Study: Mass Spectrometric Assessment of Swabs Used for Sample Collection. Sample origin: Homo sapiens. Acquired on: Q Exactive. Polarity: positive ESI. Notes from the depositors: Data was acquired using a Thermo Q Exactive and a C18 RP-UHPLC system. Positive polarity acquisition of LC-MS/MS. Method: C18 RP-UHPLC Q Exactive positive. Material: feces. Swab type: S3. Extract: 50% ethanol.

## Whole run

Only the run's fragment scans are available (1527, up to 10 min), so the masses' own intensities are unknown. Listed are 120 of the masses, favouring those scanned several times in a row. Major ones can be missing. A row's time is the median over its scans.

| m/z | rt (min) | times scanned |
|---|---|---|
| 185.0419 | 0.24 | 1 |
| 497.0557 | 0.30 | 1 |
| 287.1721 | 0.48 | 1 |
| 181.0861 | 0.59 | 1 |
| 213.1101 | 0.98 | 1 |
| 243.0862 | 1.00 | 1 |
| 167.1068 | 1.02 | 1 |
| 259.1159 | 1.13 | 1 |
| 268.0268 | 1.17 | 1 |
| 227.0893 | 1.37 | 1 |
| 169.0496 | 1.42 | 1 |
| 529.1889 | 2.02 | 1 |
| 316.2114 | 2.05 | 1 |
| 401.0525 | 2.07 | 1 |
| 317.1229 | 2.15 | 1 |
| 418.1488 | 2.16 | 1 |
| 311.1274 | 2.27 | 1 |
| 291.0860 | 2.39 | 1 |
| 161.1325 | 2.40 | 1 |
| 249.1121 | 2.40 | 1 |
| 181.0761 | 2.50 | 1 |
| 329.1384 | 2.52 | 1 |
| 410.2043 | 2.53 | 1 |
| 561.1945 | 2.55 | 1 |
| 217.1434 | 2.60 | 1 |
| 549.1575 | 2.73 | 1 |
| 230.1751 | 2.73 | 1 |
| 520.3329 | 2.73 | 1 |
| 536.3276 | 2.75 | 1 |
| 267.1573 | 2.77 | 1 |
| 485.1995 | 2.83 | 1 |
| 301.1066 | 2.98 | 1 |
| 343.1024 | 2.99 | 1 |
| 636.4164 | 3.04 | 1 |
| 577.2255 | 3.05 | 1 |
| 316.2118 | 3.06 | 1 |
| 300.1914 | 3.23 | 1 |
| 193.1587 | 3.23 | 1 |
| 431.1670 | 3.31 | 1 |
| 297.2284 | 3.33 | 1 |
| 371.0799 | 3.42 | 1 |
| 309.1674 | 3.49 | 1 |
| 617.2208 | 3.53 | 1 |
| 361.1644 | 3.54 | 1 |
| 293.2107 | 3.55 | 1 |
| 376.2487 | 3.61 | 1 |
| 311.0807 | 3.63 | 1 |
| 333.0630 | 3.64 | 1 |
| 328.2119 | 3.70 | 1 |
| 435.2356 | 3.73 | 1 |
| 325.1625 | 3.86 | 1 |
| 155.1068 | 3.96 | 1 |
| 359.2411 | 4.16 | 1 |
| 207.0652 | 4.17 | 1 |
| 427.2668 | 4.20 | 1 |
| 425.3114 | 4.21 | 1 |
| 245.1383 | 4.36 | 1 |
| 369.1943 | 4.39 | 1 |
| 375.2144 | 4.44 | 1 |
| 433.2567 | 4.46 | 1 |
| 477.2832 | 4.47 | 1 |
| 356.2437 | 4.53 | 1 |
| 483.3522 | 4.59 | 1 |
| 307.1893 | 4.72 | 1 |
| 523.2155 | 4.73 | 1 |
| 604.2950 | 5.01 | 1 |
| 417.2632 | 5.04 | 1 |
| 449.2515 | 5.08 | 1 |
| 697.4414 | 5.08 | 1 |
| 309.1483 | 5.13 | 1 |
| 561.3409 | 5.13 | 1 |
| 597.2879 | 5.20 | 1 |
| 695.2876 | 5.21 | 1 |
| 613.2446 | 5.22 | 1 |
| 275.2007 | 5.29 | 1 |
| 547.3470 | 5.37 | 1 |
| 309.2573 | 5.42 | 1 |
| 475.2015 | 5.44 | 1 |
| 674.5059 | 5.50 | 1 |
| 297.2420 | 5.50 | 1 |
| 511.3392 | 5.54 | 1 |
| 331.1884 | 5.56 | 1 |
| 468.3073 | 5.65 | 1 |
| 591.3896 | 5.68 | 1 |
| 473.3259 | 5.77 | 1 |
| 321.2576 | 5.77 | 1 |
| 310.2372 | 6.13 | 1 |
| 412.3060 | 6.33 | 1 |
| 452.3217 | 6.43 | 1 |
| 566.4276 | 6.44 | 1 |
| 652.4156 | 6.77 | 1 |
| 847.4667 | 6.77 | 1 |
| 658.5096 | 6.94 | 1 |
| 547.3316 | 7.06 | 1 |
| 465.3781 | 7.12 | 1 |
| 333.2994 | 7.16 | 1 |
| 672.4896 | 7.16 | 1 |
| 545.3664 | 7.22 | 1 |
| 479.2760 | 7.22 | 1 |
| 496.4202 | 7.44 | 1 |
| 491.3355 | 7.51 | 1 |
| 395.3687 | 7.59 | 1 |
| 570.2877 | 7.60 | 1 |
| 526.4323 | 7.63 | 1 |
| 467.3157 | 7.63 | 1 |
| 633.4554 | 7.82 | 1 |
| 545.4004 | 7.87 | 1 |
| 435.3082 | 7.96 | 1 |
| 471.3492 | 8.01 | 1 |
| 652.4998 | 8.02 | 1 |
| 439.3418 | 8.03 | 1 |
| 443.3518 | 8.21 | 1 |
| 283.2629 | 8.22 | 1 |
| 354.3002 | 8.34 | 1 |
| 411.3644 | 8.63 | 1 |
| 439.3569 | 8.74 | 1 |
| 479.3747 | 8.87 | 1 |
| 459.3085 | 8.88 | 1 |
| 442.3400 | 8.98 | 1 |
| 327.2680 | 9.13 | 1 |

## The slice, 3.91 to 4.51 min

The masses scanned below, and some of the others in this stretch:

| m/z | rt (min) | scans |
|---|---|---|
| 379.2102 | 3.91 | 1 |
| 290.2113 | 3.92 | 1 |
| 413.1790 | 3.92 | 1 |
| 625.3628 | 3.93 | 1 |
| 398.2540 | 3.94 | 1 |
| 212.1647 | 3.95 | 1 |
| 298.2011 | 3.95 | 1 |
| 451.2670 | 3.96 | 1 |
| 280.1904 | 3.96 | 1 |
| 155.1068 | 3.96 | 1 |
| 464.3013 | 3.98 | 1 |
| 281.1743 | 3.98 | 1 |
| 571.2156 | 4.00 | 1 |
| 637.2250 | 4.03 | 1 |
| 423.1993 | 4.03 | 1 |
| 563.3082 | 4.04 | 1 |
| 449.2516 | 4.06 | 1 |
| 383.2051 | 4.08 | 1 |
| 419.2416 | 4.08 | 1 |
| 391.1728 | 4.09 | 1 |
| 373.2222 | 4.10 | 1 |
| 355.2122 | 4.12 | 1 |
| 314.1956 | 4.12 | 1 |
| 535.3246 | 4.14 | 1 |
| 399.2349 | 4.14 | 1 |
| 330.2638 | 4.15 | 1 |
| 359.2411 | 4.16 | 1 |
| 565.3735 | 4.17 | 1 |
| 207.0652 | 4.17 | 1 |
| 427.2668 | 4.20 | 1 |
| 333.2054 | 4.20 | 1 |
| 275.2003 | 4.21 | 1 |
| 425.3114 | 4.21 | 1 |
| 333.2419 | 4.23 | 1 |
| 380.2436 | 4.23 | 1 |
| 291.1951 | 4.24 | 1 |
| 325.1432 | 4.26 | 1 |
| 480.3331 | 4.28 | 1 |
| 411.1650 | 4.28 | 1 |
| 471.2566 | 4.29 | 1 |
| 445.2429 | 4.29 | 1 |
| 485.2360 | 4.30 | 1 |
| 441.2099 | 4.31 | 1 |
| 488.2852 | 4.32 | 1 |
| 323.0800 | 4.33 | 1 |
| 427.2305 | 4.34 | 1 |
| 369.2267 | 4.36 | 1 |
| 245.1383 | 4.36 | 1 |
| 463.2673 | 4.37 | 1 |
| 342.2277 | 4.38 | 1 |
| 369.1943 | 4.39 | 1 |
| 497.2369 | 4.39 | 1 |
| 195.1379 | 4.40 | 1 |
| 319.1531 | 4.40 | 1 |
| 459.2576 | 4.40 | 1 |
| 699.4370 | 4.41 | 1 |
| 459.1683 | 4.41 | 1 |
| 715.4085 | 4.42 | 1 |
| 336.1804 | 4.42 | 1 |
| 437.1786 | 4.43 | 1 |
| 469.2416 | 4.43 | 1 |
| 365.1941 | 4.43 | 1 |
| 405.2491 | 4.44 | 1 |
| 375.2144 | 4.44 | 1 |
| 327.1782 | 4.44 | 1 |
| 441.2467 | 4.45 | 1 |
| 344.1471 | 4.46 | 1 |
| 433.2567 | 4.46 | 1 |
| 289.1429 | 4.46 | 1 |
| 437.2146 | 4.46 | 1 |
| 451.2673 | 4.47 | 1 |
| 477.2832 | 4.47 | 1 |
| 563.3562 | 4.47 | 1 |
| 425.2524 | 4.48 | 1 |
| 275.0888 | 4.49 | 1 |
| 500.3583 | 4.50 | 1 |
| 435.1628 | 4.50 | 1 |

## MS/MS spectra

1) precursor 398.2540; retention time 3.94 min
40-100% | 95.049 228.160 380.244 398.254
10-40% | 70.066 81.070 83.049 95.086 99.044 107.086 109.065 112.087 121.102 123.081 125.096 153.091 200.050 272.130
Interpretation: Level 4: C21H35NO6 | [M+H]+.
Peak assignments: m/z 70.066 C4H8N+ | m/z 81.070 C6H9+ | m/z 83.049 C5H7O+ | m/z 95.049 C6H7O+ | m/z 95.086 C7H11+ | m/z 99.044 C5H7O2+ | m/z 107.086 C8H11+ | m/z 109.065 C7H9O+ | m/z 121.102 C9H13+ | m/z 123.081 C8H11O+ | m/z 125.096 C8H13O+ | m/z 153.091 C9H13O2+ | m/z 228.160 C12H22NO3+ | m/z 380.244 C21H34NO5+ (H2O lost) | m/z 398.254 C21H36NO6+ precursor

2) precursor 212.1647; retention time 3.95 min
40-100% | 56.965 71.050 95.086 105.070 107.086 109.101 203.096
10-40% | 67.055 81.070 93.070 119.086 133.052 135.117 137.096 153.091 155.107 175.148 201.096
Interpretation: Ion formula C12H22NO2+; adduct and structure open. Confidence 0.94.
Peak assignments: m/z 67.055 C5H7+ | m/z 71.050 C4H7O+ | m/z 81.070 C6H9+ | m/z 93.070 C7H9+ | m/z 95.086 C7H11+ | m/z 105.070 C8H9+ | m/z 107.086 C8H11+ | m/z 109.101 C8H13+ | m/z 119.086 C9H11+ | m/z 135.117 C10H15+ (C2H7NO2 lost) | m/z 137.096 C9H13O+ (C3H9NO lost) | m/z 153.091 C9H13O2+ (C3H9N lost) | m/z 155.107 C9H15O2+ (C3H7N lost)

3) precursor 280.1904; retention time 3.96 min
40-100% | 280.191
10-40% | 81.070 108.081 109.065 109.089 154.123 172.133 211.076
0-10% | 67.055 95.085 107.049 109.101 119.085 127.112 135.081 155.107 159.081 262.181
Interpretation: Ion formula C16H26NO3+; adduct and structure open. Confidence 0.99.
Peak assignments: m/z 67.055 C5H7+ | m/z 81.070 C6H9+ | m/z 95.085 C7H11+ | m/z 107.049 C7H7O+ | m/z 108.081 C7H10N+ | m/z 109.065 C7H9O+ | m/z 109.101 C8H13+ | m/z 119.085 C9H11+ | m/z 127.112 C8H15O+ | m/z 135.081 C9H11O+ | m/z 154.123 C9H16NO+ | m/z 155.107 C9H15O2+ | m/z 172.133 C9H18NO2+ | m/z 262.181 C16H24NO2+ (H2O lost) | m/z 280.191 C16H26NO3+ precursor

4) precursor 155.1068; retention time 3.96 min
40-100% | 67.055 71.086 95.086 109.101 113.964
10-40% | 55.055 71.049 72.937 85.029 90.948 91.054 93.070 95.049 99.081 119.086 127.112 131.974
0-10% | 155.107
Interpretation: Ion formula C9H15O2+; adduct and structure open. Confidence 1.00.
Structure candidates, most likely first: 5-pentyl-3H-furan-2-one, CCCCCC1=CCC(=O)O1 as [M+H]+, p=0.10 | 4-oxononanoic acid, CCCCCC(=O)CCC(=O)O as [M+H-H2O]+, p=0.06 | other, p=0.84
Peak assignments: m/z 55.055 C4H7+ | m/z 67.055 C5H7+ (C4H8O2 lost) | m/z 71.049 C4H7O+ (C5H8O lost) | m/z 71.086 C5H11+ (C4H4O2 lost) | m/z 85.029 C4H5O2+ (C5H10 lost) | m/z 91.054 C7H7+ | m/z 93.070 C7H9+ (C2H6O2 lost) | m/z 95.049 C6H7O+ (C3H8O lost) | m/z 95.086 C7H11+ (C2H4O2 lost) | m/z 99.081 C6H11O+ (C3H4O lost) | m/z 109.101 C8H13+ (CH2O2 lost) | m/z 119.086 C9H11+ (2 H2O lost) | m/z 127.112 C8H15O+ (CO lost) | m/z 155.107 C9H15O2+ precursor

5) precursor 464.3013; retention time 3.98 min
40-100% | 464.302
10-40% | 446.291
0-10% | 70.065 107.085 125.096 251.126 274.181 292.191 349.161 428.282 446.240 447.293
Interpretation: Ion formula C26H42NO6+; adduct and structure open. Confidence 0.93.
Peak assignments: m/z 70.065 C4H8N+ | m/z 107.085 C8H11+ | m/z 125.096 C8H13O+ | m/z 274.181 C17H24NO2+ | m/z 292.191 C17H26NO3+ | m/z 428.282 C26H38NO4+ (2 H2O lost) | m/z 446.291 C26H40NO5+ (H2O lost) | m/z 464.302 C26H42NO6+ precursor

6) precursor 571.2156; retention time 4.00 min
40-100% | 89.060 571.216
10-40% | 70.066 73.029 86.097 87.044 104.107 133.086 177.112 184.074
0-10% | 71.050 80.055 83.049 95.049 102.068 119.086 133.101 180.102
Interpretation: Fragments with one fitting formula: 133.101 C10H13+, 133.086 C6H13O3+, 119.086 C9H11+, 104.107 C5H14NO+, 95.049 C6H7O+, 89.060 C4H9O2+, 87.044 C4H7O2+, 86.097 C5H12N+, 83.049 C5H7O+, 73.029 C3H5O2+, 71.050 C4H7O+, 70.066 C4H8N+. Often a marker: 133.086 (polyethylene glycol unit), 104.107 (choline), 89.060 (polyethylene glycol unit); isomers are possible. Ranked ion formulas (unconfirmed): C25H35N2O13+ 0.12. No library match.

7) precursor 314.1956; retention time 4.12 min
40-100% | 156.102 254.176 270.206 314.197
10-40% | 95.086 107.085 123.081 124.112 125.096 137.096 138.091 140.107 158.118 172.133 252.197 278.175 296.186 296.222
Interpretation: Tentative composition C16H28NO5+. Confidence 0.85.
Peak assignments: m/z 95.086 C7H11+ | m/z 107.085 C8H11+ | m/z 123.081 C8H11O+ | m/z 124.112 C8H14N+ | m/z 125.096 C8H13O+ | m/z 137.096 C9H13O+ | m/z 138.091 C8H12NO+ | m/z 140.107 C8H14NO+ | m/z 156.102 C8H14NO2+ | m/z 158.118 C8H16NO2+ | m/z 172.133 C9H18NO2+ | m/z 252.197 C15H26NO2+ (CH2O3 lost) | m/z 254.176 C14H24NO3+ (C2H4O2 lost) | m/z 270.206 C15H28NO3+ (CO2 lost) | m/z 278.175 C16H24NO3+ (2 H2O lost) | m/z 296.186 C16H26NO4+ (H2O lost) | m/z 314.197 C16H28NO5+ precursor

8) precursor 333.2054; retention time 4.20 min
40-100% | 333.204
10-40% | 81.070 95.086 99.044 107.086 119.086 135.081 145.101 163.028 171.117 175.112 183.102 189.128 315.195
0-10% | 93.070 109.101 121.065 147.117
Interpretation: Ion formula C20H29O4+; adduct and structure open. Confidence 1.00.
Peak assignments: m/z 81.070 C6H9+ | m/z 93.070 C7H9+ | m/z 95.086 C7H11+ | m/z 99.044 C5H7O2+ | m/z 107.086 C8H11+ | m/z 109.101 C8H13+ | m/z 119.086 C9H11+ | m/z 121.065 C8H9O+ | m/z 135.081 C9H11O+ | m/z 145.101 C11H13+ | m/z 147.117 C11H15+ | m/z 171.117 C13H15+ | m/z 175.112 C12H15O+ | m/z 183.102 C10H15O3+ | m/z 189.128 C13H17O+ | m/z 315.195 C20H27O3+ (H2O lost) | m/z 333.204 C20H29O4+ precursor

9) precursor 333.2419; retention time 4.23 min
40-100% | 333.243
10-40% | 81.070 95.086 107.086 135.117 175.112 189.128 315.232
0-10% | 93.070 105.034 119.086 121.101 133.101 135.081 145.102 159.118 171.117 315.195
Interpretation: Ion formula C21H33O3+; adduct and structure open. Confidence 1.00.
Peak assignments: m/z 81.070 C6H9+ | m/z 93.070 C7H9+ | m/z 95.086 C7H11+ | m/z 105.034 C7H5O+ | m/z 107.086 C8H11+ | m/z 119.086 C9H11+ | m/z 121.101 C9H13+ | m/z 133.101 C10H13+ | m/z 135.081 C9H11O+ | m/z 135.117 C10H15+ | m/z 145.102 C11H13+ | m/z 159.118 C12H15+ | m/z 171.117 C13H15+ | m/z 175.112 C12H15O+ | m/z 189.128 C13H17O+ | m/z 315.232 C21H31O2+ (H2O lost) | m/z 333.243 C21H33O3+ precursor

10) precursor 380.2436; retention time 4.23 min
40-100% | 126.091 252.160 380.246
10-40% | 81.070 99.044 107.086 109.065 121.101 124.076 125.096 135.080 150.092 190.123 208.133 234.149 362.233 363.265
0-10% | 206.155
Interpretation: Tentative composition C21H34NO5+. Confidence 0.81.
Peak assignments: m/z 81.070 C6H9+ | m/z 99.044 C5H7O2+ | m/z 107.086 C8H11+ | m/z 109.065 C7H9O+ | m/z 121.101 C9H13+ | m/z 124.076 C7H10NO+ | m/z 125.096 C8H13O+ | m/z 126.091 C7H12NO+ | m/z 135.080 C9H11O+ | m/z 150.092 C9H12NO+ | m/z 190.123 C12H16NO+ | m/z 206.155 C13H20NO+ | m/z 208.133 C12H18NO2+ | m/z 234.149 C14H20NO2+ | m/z 252.160 C14H22NO3+ | m/z 362.233 C21H32NO4+ (H2O lost) | m/z 380.246 C21H34NO5+ precursor

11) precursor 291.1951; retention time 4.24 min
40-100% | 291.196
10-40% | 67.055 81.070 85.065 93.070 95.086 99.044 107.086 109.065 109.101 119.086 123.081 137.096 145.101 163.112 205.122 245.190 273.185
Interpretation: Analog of Isopetasol (CC(C)=C1CC2(C)C(=CC1=O)CCC(O)C2C); mass difference +56.0262, +C3H4O. That gives C18H26O3 ([M+H]+). The link is tentative.
Peak assignments: m/z 67.055 C5H7+ | m/z 81.070 C6H9+ | m/z 93.070 C7H9+ | m/z 95.086 C7H11+ | m/z 99.044 C5H7O2+ | m/z 107.086 C8H11+ | m/z 109.065 C7H9O+ | m/z 109.101 C8H13+ | m/z 119.086 C9H11+ | m/z 123.081 C8H11O+ | m/z 137.096 C9H13O+ | m/z 145.101 C11H13+ | m/z 163.112 C11H15O+ | m/z 205.122 C13H17O2+ (C5H10O lost) | m/z 245.190 C17H25O+ (CH2O2 lost) | m/z 273.185 C18H25O2+ (H2O lost) | m/z 291.196 C18H27O3+ precursor

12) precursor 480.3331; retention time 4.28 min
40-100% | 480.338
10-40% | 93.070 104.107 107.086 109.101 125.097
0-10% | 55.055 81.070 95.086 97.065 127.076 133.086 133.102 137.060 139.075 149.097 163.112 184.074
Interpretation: Ranked ion formulas (unconfirmed): C27H46NO6+ 0.86; C24H50NO6S+ 0.10. The first would be C27H45NO6 as [M+H]+. If C27H46NO6+: assigned product ions: 163.112 C11H15O+, 149.097 C10H13O+, 139.075 C8H11O2+, 137.060 C8H9O2+, 133.102 C10H13+, 127.076 C7H11O2+, 125.097 C8H13O+, 109.101 C8H13+, 107.086 C8H11+, 104.107 C5H14NO+, 97.065 C6H9O+, 95.086 C7H11+, 93.070 C7H9+, 81.070 C6H9+, 55.055 C4H7+. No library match.

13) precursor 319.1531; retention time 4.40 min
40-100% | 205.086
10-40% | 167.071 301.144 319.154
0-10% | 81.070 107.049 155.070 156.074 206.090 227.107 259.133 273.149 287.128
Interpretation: Ion formula C18H23O5+; adduct and structure open. Confidence 1.00.
Peak assignments: m/z 81.070 C6H9+ | m/z 107.049 C7H7O+ | m/z 155.070 C8H11O3+ | m/z 167.071 C9H11O3+ | m/z 205.086 C12H13O3+ | m/z 227.107 C15H15O2+ (C3H8O3 lost) | m/z 259.133 C16H19O3+ (C2H4O2 lost) | m/z 273.149 C17H21O3+ (CH2O2 lost) | m/z 287.128 C17H19O4+ (CH4O lost) | m/z 301.144 C18H21O4+ (H2O lost) | m/z 319.154 C18H23O5+ precursor

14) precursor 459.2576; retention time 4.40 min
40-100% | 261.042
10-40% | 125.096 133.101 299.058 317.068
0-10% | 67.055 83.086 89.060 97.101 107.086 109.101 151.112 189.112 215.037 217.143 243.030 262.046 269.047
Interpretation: Tentative composition C23H39O9+. This scan alone may not settle the call. Much of the strong signal is not assigned to this ion.

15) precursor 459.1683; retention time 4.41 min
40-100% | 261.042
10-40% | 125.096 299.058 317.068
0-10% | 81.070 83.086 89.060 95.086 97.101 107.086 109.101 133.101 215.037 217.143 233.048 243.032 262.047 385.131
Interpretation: Ranked ion formulas (unconfirmed): C21H31O9S+ 0.83. The first would be C21H30O9S as [M+H]+. If C21H31O9S+: assigned product ions: 385.131 C18H25O7S+, 317.068 C13H17O7S+, 299.058 C13H15O6S+, 261.042 C10H13O6S+, 243.032 C10H11O5S+, 233.048 C9H13O5S+, 217.143 C11H21O4+, 215.037 C9H11O4S+, 133.101 C10H13+, 125.096 C8H13O+, 109.101 C8H13+, 107.086 C8H11+, 97.101 C7H13+, 95.086 C7H11+, 89.060 C4H9O2+, 83.086 C6H11+, 81.070 C6H9+. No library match.

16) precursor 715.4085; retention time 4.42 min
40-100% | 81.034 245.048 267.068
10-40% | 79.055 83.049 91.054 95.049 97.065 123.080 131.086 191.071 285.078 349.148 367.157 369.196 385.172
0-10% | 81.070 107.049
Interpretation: Fragments with one fitting formula: 131.086 C10H11+, 123.080 C8H11O+, 107.049 C7H7O+, 97.065 C6H9O+, 95.049 C6H7O+, 91.054 C7H7+, 83.049 C5H7O+, 81.070 C6H9+, 81.034 C5H5O+, 79.055 C6H7+. No formula scored well. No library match.

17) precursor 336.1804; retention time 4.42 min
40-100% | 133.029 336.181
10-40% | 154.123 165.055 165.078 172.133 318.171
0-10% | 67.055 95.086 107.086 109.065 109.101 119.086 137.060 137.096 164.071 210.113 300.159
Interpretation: C18H26NO5+; most likely C18H25NO5 as [M+H]+. No structure assigned. Confidence 0.79.
Peak assignments: m/z 67.055 C5H7+ | m/z 95.086 C7H11+ | m/z 107.086 C8H11+ | m/z 109.065 C7H9O+ | m/z 109.101 C8H13+ | m/z 119.086 C9H11+ | m/z 133.029 C8H5O2+ | m/z 137.060 C8H9O2+ | m/z 137.096 C9H13O+ | m/z 154.123 C9H16NO+ | m/z 164.071 C9H10NO2+ | m/z 165.055 C9H9O3+ | m/z 165.078 C9H11NO2+• | m/z 172.133 C9H18NO2+ | m/z 210.113 C11H16NO3+ | m/z 300.159 C18H22NO3+ (2 H2O lost) | m/z 318.171 C18H24NO4+ (H2O lost) | m/z 336.181 C18H26NO5+ precursor

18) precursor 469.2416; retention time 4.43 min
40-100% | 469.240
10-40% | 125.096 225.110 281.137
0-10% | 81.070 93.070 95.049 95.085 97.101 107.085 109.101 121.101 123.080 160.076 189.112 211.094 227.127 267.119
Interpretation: Fragments with one fitting formula: 125.096 C8H13O+, 121.101 C9H13+, 109.101 C8H13+, 107.085 C8H11+, 97.101 C7H13+, 95.085 C7H11+, 95.049 C6H7O+, 93.070 C7H9+, 81.070 C6H9+. No formula scored well. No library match.

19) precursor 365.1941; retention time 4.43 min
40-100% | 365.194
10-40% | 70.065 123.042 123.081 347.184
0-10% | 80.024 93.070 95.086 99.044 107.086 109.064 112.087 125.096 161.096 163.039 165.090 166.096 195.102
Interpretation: Neutral losses: H2O to 347.184. Fragments with one fitting formula: 125.096 C8H13O+, 123.081 C8H11O+, 112.087 C5H10N3+, 107.086 C8H11+, 99.044 C5H7O2+, 95.086 C7H11+, 93.070 C7H9+, 70.065 C4H8N+. Often a marker: 70.065 (proline immonium); isomers are possible. No formula scored well. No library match.

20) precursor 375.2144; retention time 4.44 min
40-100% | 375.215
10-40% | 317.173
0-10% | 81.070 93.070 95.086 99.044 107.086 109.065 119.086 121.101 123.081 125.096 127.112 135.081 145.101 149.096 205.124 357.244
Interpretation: C20H32NaO5+; most likely C20H32O5 as [M+Na]+. No structure assigned. Confidence 0.98.
Peak assignments: m/z 81.070 C6H9+ | m/z 93.070 C7H9+ | m/z 95.086 C7H11+ | m/z 99.044 C5H7O2+ | m/z 107.086 C8H11+ | m/z 109.065 C7H9O+ | m/z 119.086 C9H11+ | m/z 121.101 C9H13+ | m/z 123.081 C8H11O+ | m/z 125.096 C8H13O+ | m/z 127.112 C8H15O+ | m/z 135.081 C9H11O+ | m/z 145.101 C11H13+ | m/z 149.096 C10H13O+ | m/z 317.173 C17H26NaO4+ (C3H6O lost) | m/z 375.215 C20H32NaO5+ precursor

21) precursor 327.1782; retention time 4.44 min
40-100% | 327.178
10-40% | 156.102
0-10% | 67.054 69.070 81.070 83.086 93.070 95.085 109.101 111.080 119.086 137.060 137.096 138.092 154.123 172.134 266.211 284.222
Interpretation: Fragments with one fitting formula: 172.134 C9H18NO2+, 156.102 C8H14NO2+, 154.123 C9H16NO+, 138.092 C8H12NO+, 137.096 C9H13O+, 119.086 C9H11+, 111.080 C7H11O+, 109.101 C8H13+, 95.085 C7H11+, 93.070 C7H9+, 83.086 C6H11+, 81.070 C6H9+, 69.070 C5H9+, 67.054 C5H7+. No formula scored well. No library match.

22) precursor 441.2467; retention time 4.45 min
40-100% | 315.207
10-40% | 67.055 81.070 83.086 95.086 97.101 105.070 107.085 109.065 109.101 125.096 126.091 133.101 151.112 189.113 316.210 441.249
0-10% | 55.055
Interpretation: Fragments with one fitting formula: 151.112 C10H15O+, 133.101 C10H13+, 126.091 C7H12NO+, 125.096 C8H13O+, 109.101 C8H13+, 109.065 C7H9O+, 107.085 C8H11+, 105.070 C8H9+, 97.101 C7H13+, 95.086 C7H11+, 83.086 C6H11+, 81.070 C6H9+, 67.055 C5H7+, 55.055 C4H7+. No formula scored well. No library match.

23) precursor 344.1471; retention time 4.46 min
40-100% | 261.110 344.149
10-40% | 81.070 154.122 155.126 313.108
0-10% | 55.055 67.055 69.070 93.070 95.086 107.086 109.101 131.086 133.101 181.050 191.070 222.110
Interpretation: Tentative composition C17H23NNaO5+. Confidence 0.66.
Peak assignments: m/z 55.055 C4H7+ | m/z 67.055 C5H7+ | m/z 69.070 C5H9+ | m/z 81.070 C6H9+ | m/z 93.070 C7H9+ | m/z 95.086 C7H11+ | m/z 107.086 C8H11+ | m/z 109.101 C8H13+ | m/z 131.086 C10H11+ | m/z 133.101 C10H13+ | m/z 154.122 C9H16NO+ | m/z 181.050 C9H9O4+ | m/z 191.070 C11H11O3+ | m/z 222.110 C10H17NNaO3+ | m/z 261.110 C13H18NaO4+ (C4H5NO lost) | m/z 344.149 C17H23NNaO5+ precursor

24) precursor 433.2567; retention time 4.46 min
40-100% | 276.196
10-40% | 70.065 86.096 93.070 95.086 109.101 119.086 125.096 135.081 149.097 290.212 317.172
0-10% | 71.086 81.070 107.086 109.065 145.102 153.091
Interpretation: Fragments with one fitting formula: 149.097 C10H13O+, 145.102 C11H13+, 135.081 C9H11O+, 125.096 C8H13O+, 119.086 C9H11+, 109.101 C8H13+, 109.065 C7H9O+, 107.086 C8H11+, 95.086 C7H11+, 93.070 C7H9+, 86.096 C5H12N+, 81.070 C6H9+, 71.086 C5H11+, 70.065 C4H8N+. No formula scored well. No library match.

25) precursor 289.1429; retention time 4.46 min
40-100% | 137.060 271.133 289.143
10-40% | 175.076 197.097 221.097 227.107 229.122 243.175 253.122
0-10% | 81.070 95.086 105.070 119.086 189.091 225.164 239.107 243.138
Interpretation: Tentative composition C17H21O4+. Confidence 0.81.
Peak assignments: m/z 81.070 C6H9+ | m/z 95.086 C7H11+ | m/z 105.070 C8H9+ | m/z 119.086 C9H11+ | m/z 137.060 C8H9O2+ | m/z 175.076 C11H11O2+ | m/z 189.091 C12H13O2+ | m/z 197.097 C14H13O+ (C3H8O3 lost) | m/z 221.097 C16H13O+ | m/z 227.107 C15H15O2+ (C2H6O2 lost) | m/z 229.122 C15H17O2+ (C2H4O2 lost) | m/z 239.107 C16H15O2+ | m/z 243.138 C16H19O2+ (CH2O2 lost) | m/z 253.122 C17H17O2+ (2 H2O lost) | m/z 271.133 C17H19O3+ (H2O lost) | m/z 289.143 C17H21O4+ precursor

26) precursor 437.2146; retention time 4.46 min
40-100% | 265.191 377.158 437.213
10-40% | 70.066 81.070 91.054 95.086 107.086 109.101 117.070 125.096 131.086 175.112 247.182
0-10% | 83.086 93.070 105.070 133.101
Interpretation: Fragments with one fitting formula: 133.101 C10H13+, 131.086 C10H11+, 125.096 C8H13O+, 117.070 C9H9+, 109.101 C8H13+, 107.086 C8H11+, 105.070 C8H9+, 95.086 C7H11+, 93.070 C7H9+, 91.054 C7H7+, 83.086 C6H11+, 81.070 C6H9+, 70.066 C4H8N+. Often a marker: 91.054 (benzyl or tropylium), 70.066 (proline immonium); isomers are possible. No formula scored well. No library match.

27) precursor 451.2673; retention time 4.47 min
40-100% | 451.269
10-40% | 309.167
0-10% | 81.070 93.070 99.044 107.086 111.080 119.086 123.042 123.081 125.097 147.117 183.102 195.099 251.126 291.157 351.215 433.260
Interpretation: Fragments with one fitting formula: 147.117 C11H15+, 125.097 C8H13O+, 123.081 C8H11O+, 119.086 C9H11+, 107.086 C8H11+, 99.044 C5H7O2+, 93.070 C7H9+, 81.070 C6H9+. No formula scored well. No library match.

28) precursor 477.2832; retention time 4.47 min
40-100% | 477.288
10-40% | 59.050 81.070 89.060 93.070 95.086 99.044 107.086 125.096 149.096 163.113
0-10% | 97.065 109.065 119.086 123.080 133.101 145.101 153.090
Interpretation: Fragments with one fitting formula: 163.113 C11H15O+, 149.096 C10H13O+, 145.101 C11H13+, 133.101 C10H13+, 125.096 C8H13O+, 123.080 C8H11O+, 119.086 C9H11+, 109.065 C7H9O+, 107.086 C8H11+, 99.044 C5H7O2+, 97.065 C6H9O+, 95.086 C7H11+, 93.070 C7H9+, 89.060 C4H9O2+, 81.070 C6H9+, 59.050 C3H7O+. Often a marker: 89.060 (polyethylene glycol unit); isomers are possible. No formula scored well. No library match.

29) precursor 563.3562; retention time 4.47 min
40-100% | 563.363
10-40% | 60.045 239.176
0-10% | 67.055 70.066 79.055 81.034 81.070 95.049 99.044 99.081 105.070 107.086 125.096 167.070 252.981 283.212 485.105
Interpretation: Fragments with one fitting formula: 125.096 C8H13O+, 107.086 C8H11+, 105.070 C8H9+, 99.081 C6H11O+, 99.044 C5H7O2+, 95.049 C6H7O+, 81.070 C6H9+, 81.034 C5H5O+, 79.055 C6H7+, 70.066 C4H8N+, 67.055 C5H7+, 60.045 C2H6NO+. Often a marker: 70.066 (proline immonium); isomers are possible. No formula scored well. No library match.

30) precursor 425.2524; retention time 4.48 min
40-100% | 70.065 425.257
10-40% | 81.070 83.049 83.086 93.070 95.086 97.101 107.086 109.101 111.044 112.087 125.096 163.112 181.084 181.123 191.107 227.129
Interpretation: Fragments with one fitting formula: 163.112 C11H15O+, 125.096 C8H13O+, 112.087 C5H10N3+, 111.044 C6H7O2+, 109.101 C8H13+, 107.086 C8H11+, 97.101 C7H13+, 95.086 C7H11+, 93.070 C7H9+, 83.086 C6H11+, 83.049 C5H7O+, 81.070 C6H9+, 70.065 C4H8N+. Often a marker: 70.065 (proline immonium); isomers are possible. No formula scored well. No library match.

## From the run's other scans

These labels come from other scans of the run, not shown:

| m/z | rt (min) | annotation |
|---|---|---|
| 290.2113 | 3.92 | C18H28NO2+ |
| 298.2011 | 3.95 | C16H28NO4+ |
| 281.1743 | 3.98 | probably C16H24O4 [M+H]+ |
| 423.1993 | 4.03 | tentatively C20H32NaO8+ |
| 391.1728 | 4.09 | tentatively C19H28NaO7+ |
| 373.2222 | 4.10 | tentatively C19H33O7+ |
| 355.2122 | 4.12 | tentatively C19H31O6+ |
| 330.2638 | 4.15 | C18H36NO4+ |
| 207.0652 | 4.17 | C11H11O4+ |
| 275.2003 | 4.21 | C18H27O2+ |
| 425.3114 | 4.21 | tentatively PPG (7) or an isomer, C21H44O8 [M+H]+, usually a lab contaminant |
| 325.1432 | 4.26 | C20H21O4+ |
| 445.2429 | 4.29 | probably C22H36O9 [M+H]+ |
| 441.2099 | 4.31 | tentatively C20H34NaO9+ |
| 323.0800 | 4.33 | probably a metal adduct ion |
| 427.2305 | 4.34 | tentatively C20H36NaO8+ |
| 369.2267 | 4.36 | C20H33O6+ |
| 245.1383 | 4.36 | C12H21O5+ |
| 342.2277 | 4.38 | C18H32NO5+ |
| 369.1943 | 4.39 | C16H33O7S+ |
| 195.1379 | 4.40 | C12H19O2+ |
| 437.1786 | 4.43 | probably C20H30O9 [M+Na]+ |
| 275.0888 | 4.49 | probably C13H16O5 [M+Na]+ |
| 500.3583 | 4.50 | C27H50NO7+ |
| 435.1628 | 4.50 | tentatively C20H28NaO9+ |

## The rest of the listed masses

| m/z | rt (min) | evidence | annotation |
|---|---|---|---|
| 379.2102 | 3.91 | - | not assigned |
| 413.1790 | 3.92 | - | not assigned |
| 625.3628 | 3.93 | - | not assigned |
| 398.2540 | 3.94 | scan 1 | probably C21H35NO6 [M+H]+ |
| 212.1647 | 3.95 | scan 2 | C12H22NO2+ |
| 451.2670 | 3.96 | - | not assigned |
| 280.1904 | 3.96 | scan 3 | C16H26NO3+ |
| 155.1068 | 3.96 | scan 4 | C9H15O2+ |
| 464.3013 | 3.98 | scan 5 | C26H42NO6+ |
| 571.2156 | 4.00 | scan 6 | not assigned |
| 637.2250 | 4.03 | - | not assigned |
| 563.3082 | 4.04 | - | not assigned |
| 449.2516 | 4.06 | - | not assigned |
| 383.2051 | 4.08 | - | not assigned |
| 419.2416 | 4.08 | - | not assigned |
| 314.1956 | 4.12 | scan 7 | tentatively C16H28NO5+ |
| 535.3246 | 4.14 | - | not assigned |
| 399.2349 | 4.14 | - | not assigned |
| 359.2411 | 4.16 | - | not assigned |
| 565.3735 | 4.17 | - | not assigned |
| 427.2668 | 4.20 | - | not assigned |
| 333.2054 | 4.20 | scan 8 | C20H29O4+ |
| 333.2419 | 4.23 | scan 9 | C21H33O3+ |
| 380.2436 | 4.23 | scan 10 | tentatively C21H34NO5+ |
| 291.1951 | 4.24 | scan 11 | probably C18H26O3 [M+H]+ |
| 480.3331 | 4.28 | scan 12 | not assigned |
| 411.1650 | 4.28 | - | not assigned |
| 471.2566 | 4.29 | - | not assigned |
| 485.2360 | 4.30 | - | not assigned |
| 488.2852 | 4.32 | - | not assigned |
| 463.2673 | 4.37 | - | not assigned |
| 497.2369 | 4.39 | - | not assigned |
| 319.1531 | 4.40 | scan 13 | C18H23O5+ |
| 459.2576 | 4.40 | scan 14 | tentatively C23H39O9+ (the spectrum may be mixed) |
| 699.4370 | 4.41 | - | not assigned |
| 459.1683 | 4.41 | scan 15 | not assigned |
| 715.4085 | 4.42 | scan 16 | not assigned |
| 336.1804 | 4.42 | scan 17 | probably C18H25NO5 [M+H]+ |
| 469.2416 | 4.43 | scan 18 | not assigned |
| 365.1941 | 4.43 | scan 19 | not assigned |
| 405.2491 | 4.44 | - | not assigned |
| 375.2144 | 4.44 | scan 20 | probably C20H32O5 [M+Na]+ |
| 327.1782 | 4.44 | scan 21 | not assigned |
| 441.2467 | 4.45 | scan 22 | not assigned |
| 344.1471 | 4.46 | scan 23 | tentatively C17H23NNaO5+ |
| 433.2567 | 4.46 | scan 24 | not assigned |
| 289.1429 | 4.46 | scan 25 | tentatively C17H21O4+ |
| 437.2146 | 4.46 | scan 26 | not assigned |
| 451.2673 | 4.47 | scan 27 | not assigned |
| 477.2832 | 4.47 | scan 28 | not assigned |
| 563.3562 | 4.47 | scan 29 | not assigned |
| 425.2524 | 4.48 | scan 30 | not assigned |